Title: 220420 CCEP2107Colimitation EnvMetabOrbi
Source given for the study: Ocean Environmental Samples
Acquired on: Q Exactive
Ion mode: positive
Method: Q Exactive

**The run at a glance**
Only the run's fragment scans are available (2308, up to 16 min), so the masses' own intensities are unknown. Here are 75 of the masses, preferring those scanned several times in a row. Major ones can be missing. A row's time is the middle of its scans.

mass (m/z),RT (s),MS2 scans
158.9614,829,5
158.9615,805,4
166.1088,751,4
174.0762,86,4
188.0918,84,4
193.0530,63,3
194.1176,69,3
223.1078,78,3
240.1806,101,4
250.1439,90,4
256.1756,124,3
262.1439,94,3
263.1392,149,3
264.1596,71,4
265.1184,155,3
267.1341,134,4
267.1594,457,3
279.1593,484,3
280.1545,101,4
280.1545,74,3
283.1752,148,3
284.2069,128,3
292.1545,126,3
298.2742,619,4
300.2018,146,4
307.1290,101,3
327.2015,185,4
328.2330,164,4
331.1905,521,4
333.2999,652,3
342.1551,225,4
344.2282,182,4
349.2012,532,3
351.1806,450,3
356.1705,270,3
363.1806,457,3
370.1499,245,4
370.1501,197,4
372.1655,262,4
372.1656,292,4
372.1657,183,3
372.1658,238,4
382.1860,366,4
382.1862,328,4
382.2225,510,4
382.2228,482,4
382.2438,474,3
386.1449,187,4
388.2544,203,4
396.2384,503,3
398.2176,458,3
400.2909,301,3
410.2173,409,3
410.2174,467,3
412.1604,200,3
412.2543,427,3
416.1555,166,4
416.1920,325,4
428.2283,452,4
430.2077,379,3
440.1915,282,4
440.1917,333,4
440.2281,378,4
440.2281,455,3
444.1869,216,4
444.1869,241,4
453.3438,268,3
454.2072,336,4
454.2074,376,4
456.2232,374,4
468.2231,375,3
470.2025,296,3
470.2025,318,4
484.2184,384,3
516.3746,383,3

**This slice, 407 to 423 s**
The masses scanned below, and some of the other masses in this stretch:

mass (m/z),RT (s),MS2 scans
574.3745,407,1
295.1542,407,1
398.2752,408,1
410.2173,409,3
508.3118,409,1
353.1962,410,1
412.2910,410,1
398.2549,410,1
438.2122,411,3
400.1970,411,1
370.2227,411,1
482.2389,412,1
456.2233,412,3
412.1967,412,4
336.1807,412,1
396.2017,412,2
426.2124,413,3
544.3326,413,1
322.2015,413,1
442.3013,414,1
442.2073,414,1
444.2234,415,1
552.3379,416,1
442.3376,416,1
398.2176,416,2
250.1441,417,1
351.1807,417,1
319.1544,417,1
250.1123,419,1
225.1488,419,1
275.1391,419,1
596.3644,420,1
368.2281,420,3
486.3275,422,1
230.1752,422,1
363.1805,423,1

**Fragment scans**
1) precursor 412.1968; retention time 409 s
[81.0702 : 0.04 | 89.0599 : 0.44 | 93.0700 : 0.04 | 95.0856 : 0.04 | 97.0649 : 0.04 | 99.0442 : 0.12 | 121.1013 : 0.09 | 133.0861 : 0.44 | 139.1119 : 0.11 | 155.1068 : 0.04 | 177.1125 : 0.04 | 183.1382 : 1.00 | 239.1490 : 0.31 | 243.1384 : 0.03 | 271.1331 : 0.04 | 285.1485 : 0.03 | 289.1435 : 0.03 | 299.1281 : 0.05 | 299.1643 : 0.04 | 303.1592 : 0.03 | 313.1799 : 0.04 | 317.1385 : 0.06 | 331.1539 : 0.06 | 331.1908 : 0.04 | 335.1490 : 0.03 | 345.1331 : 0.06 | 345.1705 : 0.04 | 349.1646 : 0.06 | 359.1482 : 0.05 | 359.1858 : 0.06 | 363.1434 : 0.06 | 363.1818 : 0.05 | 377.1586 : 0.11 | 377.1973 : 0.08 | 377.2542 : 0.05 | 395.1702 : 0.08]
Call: Ion C20H30NO8+, likely [M+NH4]+ of C20H26O8; structure open. Estimated probability 0.98.
Peak formulas, by exact mass: 81.0702 C6H9+ | 89.0599 C4H9O2+ | 93.0700 C7H9+ | 97.0649 C6H9O+ | 99.0442 C5H7O2+ | 121.1013 C9H13+ | 133.0861 C6H13O3+ | 139.1119 C9H15O+ | 177.1125 C8H17O4+ | 183.1382 C11H19O2+ | 239.1490 C10H23O6+ | 271.1331 C17H19O3+ | 299.1281 C18H19O4+ | 317.1385 C18H21O5+ | 331.1539 C19H23O5+ | 345.1331 C19H21O6+ | 349.1646 C19H25O6+ | 359.1482 C20H23O6+ | 363.1434 C19H23O7+ | 395.1702 C20H27O8+

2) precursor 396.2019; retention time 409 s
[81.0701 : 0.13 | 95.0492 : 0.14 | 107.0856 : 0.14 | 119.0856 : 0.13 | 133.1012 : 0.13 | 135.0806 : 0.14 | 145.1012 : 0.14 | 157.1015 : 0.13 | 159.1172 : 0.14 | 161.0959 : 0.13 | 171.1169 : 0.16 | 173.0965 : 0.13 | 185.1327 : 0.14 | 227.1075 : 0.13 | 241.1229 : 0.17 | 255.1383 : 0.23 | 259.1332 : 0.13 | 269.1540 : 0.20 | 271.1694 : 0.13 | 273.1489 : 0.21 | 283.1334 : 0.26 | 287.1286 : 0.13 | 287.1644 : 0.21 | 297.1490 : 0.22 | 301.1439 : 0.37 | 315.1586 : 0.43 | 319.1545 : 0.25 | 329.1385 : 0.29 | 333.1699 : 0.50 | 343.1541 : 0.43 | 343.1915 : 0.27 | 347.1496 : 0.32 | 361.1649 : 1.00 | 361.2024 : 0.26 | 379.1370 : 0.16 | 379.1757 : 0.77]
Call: Ion C20H30NO7+, likely [M+NH4]+ of C20H26O7; structure open. Estimated probability 0.97.
Peak formulas, by exact mass: 81.0701 C6H9+ | 95.0492 C6H7O+ | 107.0856 C8H11+ | 119.0856 C9H11+ | 133.1012 C10H13+ | 135.0806 C9H11O+ | 145.1012 C11H13+ | 157.1015 C12H13+ | 159.1172 C12H15+ | 161.0959 C11H13O+ | 171.1169 C13H15+ | 173.0965 C12H13O+ | 185.1327 C14H17+ | 255.1383 C17H19O2+ | 259.1332 C16H19O3+ | 269.1540 C18H21O2+ | 271.1694 C18H23O2+ | 273.1489 C17H21O3+ | 283.1334 C18H19O3+ | 287.1286 C17H19O4+ | 287.1644 C18H23O3+ | 297.1490 C19H21O3+ | 301.1439 C18H21O4+ | 315.1586 C19H23O4+ | 319.1545 C18H23O5+ | 329.1385 C19H21O5+ | 333.1699 C19H25O5+ | 343.1541 C20H23O5+ | 347.1496 C19H23O6+ | 361.1649 C20H25O6+ | 379.1757 C20H27O7+

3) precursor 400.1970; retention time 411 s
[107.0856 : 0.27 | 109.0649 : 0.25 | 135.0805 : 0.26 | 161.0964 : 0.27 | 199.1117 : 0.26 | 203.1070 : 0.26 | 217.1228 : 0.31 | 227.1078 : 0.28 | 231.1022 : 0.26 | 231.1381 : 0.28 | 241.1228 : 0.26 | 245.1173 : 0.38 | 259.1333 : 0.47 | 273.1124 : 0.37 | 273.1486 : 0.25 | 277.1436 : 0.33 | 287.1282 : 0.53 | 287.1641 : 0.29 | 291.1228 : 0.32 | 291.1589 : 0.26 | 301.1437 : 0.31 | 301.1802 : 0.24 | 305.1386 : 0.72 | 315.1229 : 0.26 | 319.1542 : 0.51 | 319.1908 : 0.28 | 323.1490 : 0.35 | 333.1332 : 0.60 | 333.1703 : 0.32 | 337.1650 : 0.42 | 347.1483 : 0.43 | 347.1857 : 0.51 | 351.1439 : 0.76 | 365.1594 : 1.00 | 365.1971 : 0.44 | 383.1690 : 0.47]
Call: Ion C19H30NO8+, likely [M+NH4]+ of C19H26O8; structure open. Estimated probability 0.98.
Peak formulas, by exact mass: 107.0856 C8H11+ | 109.0649 C7H9O+ | 135.0805 C9H11O+ | 161.0964 C11H13O+ | 199.1117 C14H15O+ | 203.1070 C13H15O2+ | 217.1228 C14H17O2+ | 231.1381 C15H19O2+ | 241.1228 C16H17O2+ | 259.1333 C16H19O3+ | 273.1124 C16H17O4+ | 273.1486 C17H21O3+ | 277.1436 C16H21O4+ | 287.1282 C17H19O4+ | 287.1641 C18H23O3+ | 291.1228 C16H19O5+ | 291.1589 C17H23O4+ | 301.1437 C18H21O4+ | 305.1386 C17H21O5+ | 315.1229 C18H19O5+ | 319.1542 C18H23O5+ | 323.1490 C17H23O6+ | 333.1332 C18H21O6+ | 337.1650 C18H25O6+ | 347.1483 C19H23O6+ | 351.1439 C18H23O7+ | 365.1594 C19H25O7+

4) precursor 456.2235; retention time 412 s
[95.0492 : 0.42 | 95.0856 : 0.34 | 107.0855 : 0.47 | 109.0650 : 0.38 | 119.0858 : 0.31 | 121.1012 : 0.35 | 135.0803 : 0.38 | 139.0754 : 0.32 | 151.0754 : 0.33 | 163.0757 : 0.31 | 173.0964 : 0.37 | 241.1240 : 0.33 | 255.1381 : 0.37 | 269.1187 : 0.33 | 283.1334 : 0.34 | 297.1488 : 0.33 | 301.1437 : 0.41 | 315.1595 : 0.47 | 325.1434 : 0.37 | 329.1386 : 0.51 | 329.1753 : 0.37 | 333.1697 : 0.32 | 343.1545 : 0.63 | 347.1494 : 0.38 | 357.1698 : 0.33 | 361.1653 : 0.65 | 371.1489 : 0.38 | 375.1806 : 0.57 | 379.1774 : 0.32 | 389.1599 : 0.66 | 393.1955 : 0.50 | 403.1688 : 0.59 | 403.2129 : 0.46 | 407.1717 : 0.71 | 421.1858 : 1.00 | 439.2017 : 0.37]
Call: Ion C22H34NO9+, likely [M+NH4]+ of C22H30O9; structure open. Estimated probability 0.95.
Peak formulas, by exact mass: 95.0492 C6H7O+ | 95.0856 C7H11+ | 107.0855 C8H11+ | 109.0650 C7H9O+ | 119.0858 C9H11+ | 121.1012 C9H13+ | 135.0803 C9H11O+ | 139.0754 C8H11O2+ | 151.0754 C9H11O2+ | 163.0757 C10H11O2+ | 173.0964 C12H13O+ | 297.1488 C19H21O3+ | 315.1595 C19H23O4+ | 325.1434 C20H21O4+ | 329.1386 C19H21O5+ | 329.1753 C20H25O4+ | 333.1697 C19H25O5+ | 343.1545 C20H23O5+ | 347.1494 C19H23O6+ | 357.1698 C21H25O5+ | 361.1653 C20H25O6+ | 371.1489 C21H23O6+ | 375.1806 C21H27O6+ | 389.1599 C21H25O7+ | 407.1717 C21H27O8+ | 421.1858 C22H29O8+

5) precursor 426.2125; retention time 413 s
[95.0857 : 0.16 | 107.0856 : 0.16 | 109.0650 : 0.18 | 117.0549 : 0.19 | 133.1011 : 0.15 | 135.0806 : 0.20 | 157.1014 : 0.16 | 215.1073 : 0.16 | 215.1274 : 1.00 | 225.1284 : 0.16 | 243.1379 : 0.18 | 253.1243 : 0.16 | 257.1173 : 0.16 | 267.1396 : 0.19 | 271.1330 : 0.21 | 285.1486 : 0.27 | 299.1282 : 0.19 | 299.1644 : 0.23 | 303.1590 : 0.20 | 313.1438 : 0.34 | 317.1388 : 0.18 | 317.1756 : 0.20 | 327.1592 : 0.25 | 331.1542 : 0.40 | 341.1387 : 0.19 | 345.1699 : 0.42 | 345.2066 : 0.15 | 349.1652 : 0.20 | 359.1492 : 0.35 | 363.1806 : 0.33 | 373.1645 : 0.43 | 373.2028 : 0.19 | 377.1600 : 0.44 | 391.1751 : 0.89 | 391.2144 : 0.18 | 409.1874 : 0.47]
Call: Ion C21H32NO8+, likely [M+NH4]+ of C21H28O8; structure open. Estimated probability 0.96.
Peak formulas, by exact mass: 95.0857 C7H11+ | 107.0856 C8H11+ | 109.0650 C7H9O+ | 117.0549 C5H9O3+ | 133.1011 C10H13+ | 135.0806 C9H11O+ | 157.1014 C12H13+ | 215.1073 C14H15O2+ | 215.1274 C11H19O4+ | 225.1284 C16H17O+ | 243.1379 C16H19O2+ | 285.1486 C18H21O3+ | 299.1282 C18H19O4+ | 299.1644 C19H23O3+ | 303.1590 C18H23O4+ | 313.1438 C19H21O4+ | 317.1388 C18H21O5+ | 317.1756 C19H25O4+ | 327.1592 C20H23O4+ | 331.1542 C19H23O5+ | 341.1387 C20H21O5+ | 345.1699 C20H25O5+ | 349.1652 C19H25O6+ | 359.1492 C20H23O6+ | 363.1806 C20H27O6+ | 373.1645 C21H25O6+ | 377.1600 C20H25O7+ | 391.1751 C21H27O7+ | 409.1874 C21H29O8+

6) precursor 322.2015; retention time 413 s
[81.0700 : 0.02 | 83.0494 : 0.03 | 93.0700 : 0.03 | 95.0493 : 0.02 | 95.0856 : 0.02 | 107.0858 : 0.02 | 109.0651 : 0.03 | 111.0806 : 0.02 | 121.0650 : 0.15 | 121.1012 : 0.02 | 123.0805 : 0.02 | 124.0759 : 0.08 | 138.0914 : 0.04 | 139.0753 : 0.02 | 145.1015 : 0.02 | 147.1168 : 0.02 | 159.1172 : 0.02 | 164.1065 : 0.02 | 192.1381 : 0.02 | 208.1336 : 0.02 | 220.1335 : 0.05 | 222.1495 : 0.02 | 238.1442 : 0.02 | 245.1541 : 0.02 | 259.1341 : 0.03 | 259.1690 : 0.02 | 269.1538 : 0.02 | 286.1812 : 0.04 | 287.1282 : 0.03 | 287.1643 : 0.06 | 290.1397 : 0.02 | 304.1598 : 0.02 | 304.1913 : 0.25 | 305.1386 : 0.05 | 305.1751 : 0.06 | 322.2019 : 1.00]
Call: The ion is C18H28NO4+. Estimated probability 1.00.
Peak formulas, by exact mass: 81.0700 C6H9+ | 83.0494 C5H7O+ | 93.0700 C7H9+ | 95.0493 C6H7O+ | 95.0856 C7H11+ | 107.0858 C8H11+ | 109.0651 C7H9O+ | 111.0806 C7H11O+ | 121.0650 C8H9O+ | 121.1012 C9H13+ | 123.0805 C8H11O+ | 124.0759 C7H10NO+ | 138.0914 C8H12NO+ | 139.0753 C8H11O2+ | 145.1015 C11H13+ | 147.1168 C11H15+ | 159.1172 C12H15+ | 164.1065 C10H14NO+ | 192.1381 C12H18NO+ | 208.1336 C12H18NO2+ | 220.1335 C13H18NO2+ | 222.1495 C13H20NO2+ | 238.1442 C13H20NO3+ | 245.1541 C16H21O2+ | 259.1341 C16H19O3+ | 259.1690 C17H23O2+ | 269.1538 C18H21O2+ | 286.1812 C18H24NO2+ | 287.1643 C18H23O3+ | 304.1913 C18H26NO3+ | 305.1751 C18H25O4+ | 322.2019 C18H28NO4+ (precursor)

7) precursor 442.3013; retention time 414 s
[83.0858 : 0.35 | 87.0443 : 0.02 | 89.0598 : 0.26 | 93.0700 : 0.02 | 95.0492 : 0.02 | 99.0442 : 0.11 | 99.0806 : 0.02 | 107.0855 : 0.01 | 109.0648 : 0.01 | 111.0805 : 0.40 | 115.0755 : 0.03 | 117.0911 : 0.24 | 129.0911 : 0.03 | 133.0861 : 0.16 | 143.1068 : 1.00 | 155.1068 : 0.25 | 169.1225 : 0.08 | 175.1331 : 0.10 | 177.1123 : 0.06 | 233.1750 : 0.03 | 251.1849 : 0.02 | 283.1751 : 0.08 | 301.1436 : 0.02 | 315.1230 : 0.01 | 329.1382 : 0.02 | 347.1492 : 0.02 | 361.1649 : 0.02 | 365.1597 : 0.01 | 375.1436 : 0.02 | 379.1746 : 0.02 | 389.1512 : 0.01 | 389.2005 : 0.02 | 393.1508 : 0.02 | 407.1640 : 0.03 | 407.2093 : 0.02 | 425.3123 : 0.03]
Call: Ion C20H44NO9+, likely [M+NH4]+ of C20H40O9; structure open. Estimated probability 0.98.
Peak formulas, by exact mass: 83.0858 C6H11+ | 89.0598 C4H9O2+ | 99.0442 C5H7O2+ | 111.0805 C7H11O+ | 117.0911 C6H13O2+ | 133.0861 C6H13O3+ | 143.1068 C8H15O2+ | 155.1068 C9H15O2+ | 169.1225 C10H17O2+ | 175.1331 C9H19O3+ | 177.1123 C8H17O4+ | 283.1751 C12H27O7+

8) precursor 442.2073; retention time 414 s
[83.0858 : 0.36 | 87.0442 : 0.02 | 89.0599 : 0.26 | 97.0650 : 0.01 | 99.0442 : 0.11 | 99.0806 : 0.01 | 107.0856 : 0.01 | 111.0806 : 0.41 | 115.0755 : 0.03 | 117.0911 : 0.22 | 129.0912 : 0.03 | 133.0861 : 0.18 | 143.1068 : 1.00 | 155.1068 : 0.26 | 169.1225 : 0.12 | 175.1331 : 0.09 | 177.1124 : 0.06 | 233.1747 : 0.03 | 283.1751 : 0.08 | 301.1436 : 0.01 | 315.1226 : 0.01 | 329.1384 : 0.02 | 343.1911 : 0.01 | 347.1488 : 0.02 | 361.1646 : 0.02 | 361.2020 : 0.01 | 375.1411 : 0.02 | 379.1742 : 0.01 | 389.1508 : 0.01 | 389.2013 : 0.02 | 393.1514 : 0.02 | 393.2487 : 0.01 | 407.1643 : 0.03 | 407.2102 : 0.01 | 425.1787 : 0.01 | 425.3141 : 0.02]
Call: Ion C21H32NO9+, likely [M+NH4]+ of C21H28O9; structure open. Estimated probability 0.92.
Peak formulas, by exact mass: 83.0858 C6H11+ | 89.0599 C4H9O2+ | 99.0442 C5H7O2+ | 111.0806 C7H11O+ | 117.0911 C6H13O2+ | 133.0861 C6H13O3+ | 143.1068 C8H15O2+ | 155.1068 C9H15O2+ | 169.1225 C10H17O2+ | 175.1331 C9H19O3+ | 177.1124 C8H17O4+ | 283.1751 C12H27O7+

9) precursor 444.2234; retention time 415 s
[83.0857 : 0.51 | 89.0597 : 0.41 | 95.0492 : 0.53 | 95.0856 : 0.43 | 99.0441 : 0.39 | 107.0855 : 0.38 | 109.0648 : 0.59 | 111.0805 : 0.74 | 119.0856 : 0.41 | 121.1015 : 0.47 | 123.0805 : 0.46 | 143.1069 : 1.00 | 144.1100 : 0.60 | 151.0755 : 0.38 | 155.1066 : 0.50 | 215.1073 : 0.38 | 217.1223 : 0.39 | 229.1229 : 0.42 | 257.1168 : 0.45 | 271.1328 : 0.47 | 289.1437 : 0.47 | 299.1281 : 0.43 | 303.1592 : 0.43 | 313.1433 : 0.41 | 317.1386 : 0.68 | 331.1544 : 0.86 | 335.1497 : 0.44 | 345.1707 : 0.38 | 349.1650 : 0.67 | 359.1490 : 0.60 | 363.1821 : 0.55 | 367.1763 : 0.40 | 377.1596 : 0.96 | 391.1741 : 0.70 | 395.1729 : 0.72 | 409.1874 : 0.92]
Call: Ion C21H34NO9+, likely [M+NH4]+ of C21H30O9; structure open. Estimated probability 0.94.
Peak formulas, by exact mass: 83.0857 C6H11+ | 89.0597 C4H9O2+ | 95.0492 C6H7O+ | 95.0856 C7H11+ | 99.0441 C5H7O2+ | 107.0855 C8H11+ | 109.0648 C7H9O+ | 111.0805 C7H11O+ | 119.0856 C9H11+ | 121.1015 C9H13+ | 123.0805 C8H11O+ | 143.1069 C8H15O2+ | 151.0755 C9H11O2+ | 155.1066 C9H15O2+ | 215.1073 C14H15O2+ | 217.1223 C14H17O2+ | 229.1229 C15H17O2+ | 299.1281 C18H19O4+ | 303.1592 C18H23O4+ | 313.1433 C19H21O4+ | 317.1386 C18H21O5+ | 331.1544 C19H23O5+ | 335.1497 C18H23O6+ | 345.1707 C20H25O5+ | 349.1650 C19H25O6+ | 359.1490 C20H23O6+ | 367.1763 C19H27O7+ | 377.1596 C20H25O7+ | 409.1874 C21H29O8+

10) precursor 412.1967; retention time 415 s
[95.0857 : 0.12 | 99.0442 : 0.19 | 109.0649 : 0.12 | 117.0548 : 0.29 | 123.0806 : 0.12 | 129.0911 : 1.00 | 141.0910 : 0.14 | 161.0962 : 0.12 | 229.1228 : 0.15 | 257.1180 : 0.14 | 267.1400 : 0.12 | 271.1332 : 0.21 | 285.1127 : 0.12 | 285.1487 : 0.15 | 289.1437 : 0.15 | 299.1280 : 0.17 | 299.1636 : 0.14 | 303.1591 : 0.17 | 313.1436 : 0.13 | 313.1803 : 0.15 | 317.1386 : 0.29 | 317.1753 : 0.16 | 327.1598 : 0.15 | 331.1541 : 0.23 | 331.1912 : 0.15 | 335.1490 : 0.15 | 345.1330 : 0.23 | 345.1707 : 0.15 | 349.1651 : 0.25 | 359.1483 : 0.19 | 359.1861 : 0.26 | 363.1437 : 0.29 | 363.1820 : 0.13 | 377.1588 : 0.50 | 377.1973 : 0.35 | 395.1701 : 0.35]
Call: Ion C20H30NO8+, likely [M+NH4]+ of C20H26O8; structure open. Estimated probability 0.96.
Peak formulas, by exact mass: 95.0857 C7H11+ | 99.0442 C5H7O2+ | 109.0649 C7H9O+ | 117.0548 C5H9O3+ | 123.0806 C8H11O+ | 129.0911 C7H13O2+ | 141.0910 C8H13O2+ | 161.0962 C11H13O+ | 229.1228 C15H17O2+ | 271.1332 C17H19O3+ | 285.1127 C17H17O4+ | 285.1487 C18H21O3+ | 289.1437 C17H21O4+ | 299.1280 C18H19O4+ | 299.1636 C19H23O3+ | 303.1591 C18H23O4+ | 313.1436 C19H21O4+ | 317.1386 C18H21O5+ | 317.1753 C19H25O4+ | 331.1541 C19H23O5+ | 335.1490 C18H23O6+ | 345.1330 C19H21O6+ | 349.1651 C19H25O6+ | 359.1483 C20H23O6+ | 363.1437 C19H23O7+ | 377.1588 C20H25O7+ | 395.1701 C20H27O8+

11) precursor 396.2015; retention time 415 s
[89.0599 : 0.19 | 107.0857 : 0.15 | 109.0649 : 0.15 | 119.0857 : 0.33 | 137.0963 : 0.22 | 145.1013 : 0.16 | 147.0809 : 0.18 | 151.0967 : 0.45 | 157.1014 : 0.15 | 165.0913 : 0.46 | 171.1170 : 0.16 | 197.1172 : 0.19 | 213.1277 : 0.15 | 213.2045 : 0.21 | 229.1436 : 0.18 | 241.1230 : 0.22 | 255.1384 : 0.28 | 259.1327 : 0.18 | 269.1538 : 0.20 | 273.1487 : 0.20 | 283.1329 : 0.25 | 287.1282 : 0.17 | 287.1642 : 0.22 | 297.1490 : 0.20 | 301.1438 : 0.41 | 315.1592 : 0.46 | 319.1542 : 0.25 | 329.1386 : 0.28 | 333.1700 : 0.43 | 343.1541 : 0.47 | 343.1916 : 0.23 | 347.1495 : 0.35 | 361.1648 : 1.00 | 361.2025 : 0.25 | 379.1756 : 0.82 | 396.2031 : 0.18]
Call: Ion C20H30NO7+, likely [M+NH4]+ of C20H26O7; structure open. Estimated probability 0.95.
Peak formulas, by exact mass: 89.0599 C4H9O2+ | 107.0857 C8H11+ | 109.0649 C7H9O+ | 119.0857 C9H11+ | 137.0963 C9H13O+ | 145.1013 C11H13+ | 147.0809 C10H11O+ | 151.0967 C6H15O4+ | 157.1014 C12H13+ | 165.0913 C10H13O2+ | 171.1170 C13H15+ | 197.1172 C11H17O3+ | 213.1277 C15H17O+ | 229.1436 C12H21O4+ | 255.1384 C17H19O2+ | 259.1327 C16H19O3+ | 269.1538 C18H21O2+ | 273.1487 C17H21O3+ | 283.1329 C18H19O3+ | 287.1282 C17H19O4+ | 287.1642 C18H23O3+ | 297.1490 C19H21O3+ | 301.1438 C18H21O4+ | 315.1592 C19H23O4+ | 319.1542 C18H23O5+ | 329.1386 C19H21O5+ | 333.1700 C19H25O5+ | 343.1541 C20H23O5+ | 347.1495 C19H23O6+ | 361.1648 C20H25O6+ | 379.1756 C20H27O7+ | 396.2031 C20H30NO7+ (precursor)

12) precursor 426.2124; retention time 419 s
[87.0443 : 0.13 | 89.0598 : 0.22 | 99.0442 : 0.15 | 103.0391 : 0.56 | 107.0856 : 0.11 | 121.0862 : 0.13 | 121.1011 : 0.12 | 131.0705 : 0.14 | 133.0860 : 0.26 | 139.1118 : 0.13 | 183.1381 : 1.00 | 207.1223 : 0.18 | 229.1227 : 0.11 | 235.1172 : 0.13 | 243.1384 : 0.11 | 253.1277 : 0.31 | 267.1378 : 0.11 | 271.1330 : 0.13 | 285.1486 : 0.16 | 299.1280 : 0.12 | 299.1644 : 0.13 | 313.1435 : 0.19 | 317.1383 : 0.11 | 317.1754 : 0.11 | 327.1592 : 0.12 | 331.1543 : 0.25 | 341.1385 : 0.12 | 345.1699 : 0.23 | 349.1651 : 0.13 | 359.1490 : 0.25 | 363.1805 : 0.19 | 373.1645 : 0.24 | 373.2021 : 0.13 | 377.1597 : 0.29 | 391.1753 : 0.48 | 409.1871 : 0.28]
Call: Ion C21H32NO8+, likely [M+NH4]+ of C21H28O8; structure open. Estimated probability 0.85.
Peak formulas, by exact mass: 87.0443 C4H7O2+ | 89.0598 C4H9O2+ | 99.0442 C5H7O2+ | 103.0391 C4H7O3+ | 107.0856 C8H11+ | 121.0862 C5H13O3+ | 121.1011 C9H13+ | 131.0705 C6H11O3+ | 133.0860 C6H13O3+ | 139.1118 C9H15O+ | 183.1381 C11H19O2+ | 207.1223 C9H19O5+ | 229.1227 C15H17O2+ | 235.1172 C10H19O6+ | 243.1384 C16H19O2+ | 253.1277 C10H21O7+ | 267.1378 C18H19O2+ | 285.1486 C18H21O3+ | 299.1280 C18H19O4+ | 299.1644 C19H23O3+ | 313.1435 C19H21O4+ | 317.1383 C18H21O5+ | 317.1754 C19H25O4+ | 327.1592 C20H23O4+ | 331.1543 C19H23O5+ | 341.1385 C20H21O5+ | 345.1699 C20H25O5+ | 349.1651 C19H25O6+ | 359.1490 C20H23O6+ | 363.1805 C20H27O6+ | 373.1645 C21H25O6+ | 377.1597 C20H25O7+ | 391.1753 C21H27O7+ | 409.1871 C21H29O8+

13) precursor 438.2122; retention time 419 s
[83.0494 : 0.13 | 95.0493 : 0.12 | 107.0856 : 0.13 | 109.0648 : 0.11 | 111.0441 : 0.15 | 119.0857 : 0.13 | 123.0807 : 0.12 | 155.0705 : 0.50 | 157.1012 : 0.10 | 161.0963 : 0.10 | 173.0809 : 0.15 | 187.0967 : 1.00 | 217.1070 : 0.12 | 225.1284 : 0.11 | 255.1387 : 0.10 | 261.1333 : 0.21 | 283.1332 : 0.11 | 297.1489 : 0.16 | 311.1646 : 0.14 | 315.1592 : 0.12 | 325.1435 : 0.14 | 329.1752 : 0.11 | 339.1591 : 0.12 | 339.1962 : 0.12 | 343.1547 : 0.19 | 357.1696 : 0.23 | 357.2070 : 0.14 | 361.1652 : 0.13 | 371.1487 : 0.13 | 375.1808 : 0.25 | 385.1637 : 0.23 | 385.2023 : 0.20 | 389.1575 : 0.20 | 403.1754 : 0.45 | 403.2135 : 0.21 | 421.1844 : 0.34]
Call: Ion C22H32NO8+, likely [M+NH4]+ of C22H28O8; structure open. Estimated probability 0.97.
Peak formulas, by exact mass: 83.0494 C5H7O+ | 95.0493 C6H7O+ | 107.0856 C8H11+ | 109.0648 C7H9O+ | 111.0441 C6H7O2+ | 119.0857 C9H11+ | 123.0807 C8H11O+ | 155.0705 C8H11O3+ | 157.1012 C12H13+ | 161.0963 C11H13O+ | 173.0809 C8H13O4+ | 187.0967 C9H15O4+ | 217.1070 C10H17O5+ | 225.1284 C16H17O+ | 255.1387 C17H19O2+ | 261.1333 C12H21O6+ | 297.1489 C19H21O3+ | 311.1646 C20H23O3+ | 315.1592 C19H23O4+ | 325.1435 C20H21O4+ | 329.1752 C20H25O4+ | 339.1591 C21H23O4+ | 343.1547 C20H23O5+ | 357.1696 C21H25O5+ | 361.1652 C20H25O6+ | 371.1487 C21H23O6+ | 375.1808 C21H27O6+ | 403.1754 C22H27O7+

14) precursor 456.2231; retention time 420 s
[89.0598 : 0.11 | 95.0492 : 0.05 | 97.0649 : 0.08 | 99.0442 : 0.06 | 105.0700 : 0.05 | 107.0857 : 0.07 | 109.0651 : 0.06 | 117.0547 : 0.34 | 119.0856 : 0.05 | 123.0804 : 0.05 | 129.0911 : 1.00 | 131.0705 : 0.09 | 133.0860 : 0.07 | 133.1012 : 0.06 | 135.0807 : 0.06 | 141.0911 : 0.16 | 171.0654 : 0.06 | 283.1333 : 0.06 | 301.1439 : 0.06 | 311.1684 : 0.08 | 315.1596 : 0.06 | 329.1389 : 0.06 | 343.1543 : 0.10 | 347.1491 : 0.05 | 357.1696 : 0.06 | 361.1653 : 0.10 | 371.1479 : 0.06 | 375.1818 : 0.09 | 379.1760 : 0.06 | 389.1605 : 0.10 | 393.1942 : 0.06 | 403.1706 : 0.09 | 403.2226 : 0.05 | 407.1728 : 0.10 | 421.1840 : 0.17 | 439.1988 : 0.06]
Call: Ion C22H34NO9+, likely [M+NH4]+ of C22H30O9; structure open. Estimated probability 0.96.
Peak formulas, by exact mass: 89.0598 C4H9O2+ | 95.0492 C6H7O+ | 97.0649 C6H9O+ | 99.0442 C5H7O2+ | 105.0700 C8H9+ | 107.0857 C8H11+ | 109.0651 C7H9O+ | 117.0547 C5H9O3+ | 119.0856 C9H11+ | 123.0804 C8H11O+ | 129.0911 C7H13O2+ | 131.0705 C6H11O3+ | 133.0860 C6H13O3+ | 133.1012 C10H13+ | 135.0807 C9H11O+ | 141.0911 C8H13O2+ | 171.0654 C8H11O4+ | 315.1596 C19H23O4+ | 329.1389 C19H21O5+ | 343.1543 C20H23O5+ | 347.1491 C19H23O6+ | 357.1696 C21H25O5+ | 361.1653 C20H25O6+ | 375.1818 C21H27O6+ | 379.1760 C20H27O7+ | 389.1605 C21H25O7+

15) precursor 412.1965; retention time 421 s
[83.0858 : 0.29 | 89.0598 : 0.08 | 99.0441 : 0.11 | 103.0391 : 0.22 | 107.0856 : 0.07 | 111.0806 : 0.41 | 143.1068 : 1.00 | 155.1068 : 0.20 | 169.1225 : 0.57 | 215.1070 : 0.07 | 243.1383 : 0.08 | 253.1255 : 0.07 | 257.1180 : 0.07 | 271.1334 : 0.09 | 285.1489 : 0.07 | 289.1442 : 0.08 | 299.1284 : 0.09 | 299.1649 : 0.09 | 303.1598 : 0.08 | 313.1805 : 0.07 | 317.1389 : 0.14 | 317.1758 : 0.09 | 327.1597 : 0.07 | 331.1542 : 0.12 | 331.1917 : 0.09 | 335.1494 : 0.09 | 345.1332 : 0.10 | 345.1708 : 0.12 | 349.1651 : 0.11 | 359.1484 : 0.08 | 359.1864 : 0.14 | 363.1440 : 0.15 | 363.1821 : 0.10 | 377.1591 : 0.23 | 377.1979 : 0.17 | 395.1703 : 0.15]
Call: Ion C20H30NO8+, likely [M+NH4]+ of C20H26O8; structure open. Estimated probability 0.98.
Peak formulas, by exact mass: 83.0858 C6H11+ | 89.0598 C4H9O2+ | 99.0441 C5H7O2+ | 103.0391 C4H7O3+ | 107.0856 C8H11+ | 111.0806 C7H11O+ | 143.1068 C8H15O2+ | 155.1068 C9H15O2+ | 169.1225 C10H17O2+ | 215.1070 C14H15O2+ | 243.1383 C16H19O2+ | 271.1334 C17H19O3+ | 285.1489 C18H21O3+ | 289.1442 C17H21O4+ | 299.1284 C18H19O4+ | 299.1649 C19H23O3+ | 303.1598 C18H23O4+ | 317.1389 C18H21O5+ | 317.1758 C19H25O4+ | 331.1542 C19H23O5+ | 335.1494 C18H23O6+ | 345.1332 C19H21O6+ | 349.1651 C19H25O6+ | 359.1484 C20H23O6+ | 363.1440 C19H23O7+ | 377.1591 C20H25O7+ | 395.1703 C20H27O8+

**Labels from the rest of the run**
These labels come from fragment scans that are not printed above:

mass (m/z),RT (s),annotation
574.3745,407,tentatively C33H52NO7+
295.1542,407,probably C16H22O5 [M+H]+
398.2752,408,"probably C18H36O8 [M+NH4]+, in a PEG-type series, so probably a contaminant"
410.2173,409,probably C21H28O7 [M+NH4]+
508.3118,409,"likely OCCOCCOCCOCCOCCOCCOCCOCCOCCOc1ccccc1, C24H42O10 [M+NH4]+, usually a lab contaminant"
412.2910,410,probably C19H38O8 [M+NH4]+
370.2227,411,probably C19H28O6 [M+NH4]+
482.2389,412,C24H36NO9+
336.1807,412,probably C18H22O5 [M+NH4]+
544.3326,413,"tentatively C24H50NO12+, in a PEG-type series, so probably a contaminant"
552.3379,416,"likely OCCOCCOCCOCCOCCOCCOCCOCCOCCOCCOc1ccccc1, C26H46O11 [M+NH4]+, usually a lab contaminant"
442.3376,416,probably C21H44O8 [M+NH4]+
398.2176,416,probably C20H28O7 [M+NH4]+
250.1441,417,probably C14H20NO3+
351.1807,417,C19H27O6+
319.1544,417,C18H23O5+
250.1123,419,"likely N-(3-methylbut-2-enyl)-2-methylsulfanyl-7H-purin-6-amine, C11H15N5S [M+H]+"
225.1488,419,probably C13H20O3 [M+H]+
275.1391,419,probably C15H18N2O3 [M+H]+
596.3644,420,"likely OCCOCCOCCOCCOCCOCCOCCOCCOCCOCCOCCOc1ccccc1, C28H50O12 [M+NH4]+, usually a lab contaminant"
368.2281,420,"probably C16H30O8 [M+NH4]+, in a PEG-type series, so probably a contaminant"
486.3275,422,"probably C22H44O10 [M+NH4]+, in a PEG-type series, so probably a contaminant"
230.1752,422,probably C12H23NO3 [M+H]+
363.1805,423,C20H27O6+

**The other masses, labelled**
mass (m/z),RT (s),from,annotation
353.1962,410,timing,probably [M+H]+ of the molecule that gives 370.2227 (C19H28O6)
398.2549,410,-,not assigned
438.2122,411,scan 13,probably C22H28O8 [M+NH4]+
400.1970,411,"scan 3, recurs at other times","probably C19H26O8 [M+NH4]+ (perhaps background, or a peak's tail)"
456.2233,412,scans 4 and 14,probably C22H30O9 [M+NH4]+
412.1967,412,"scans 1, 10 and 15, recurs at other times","probably C20H26O8 [M+NH4]+ (perhaps background, or a peak's tail)"
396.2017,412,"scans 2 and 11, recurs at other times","probably C20H26O7 [M+NH4]+ (perhaps background, or a peak's tail)"
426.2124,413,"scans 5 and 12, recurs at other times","probably C21H28O8 [M+NH4]+ (perhaps background, or a peak's tail)"
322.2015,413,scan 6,C18H28NO4+
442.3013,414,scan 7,"probably C20H40O9 [M+NH4]+, in a PEG-type series, so probably a contaminant"
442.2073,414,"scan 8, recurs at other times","probably C21H28O9 [M+NH4]+ (perhaps background, or a peak's tail)"
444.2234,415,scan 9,probably C21H30O9 [M+NH4]+

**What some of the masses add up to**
- At 411 s, 2 masses probably come from one molecule, C19H28O6: 370.2227 [M+NH4]+ and 353.1962 [M+H]+.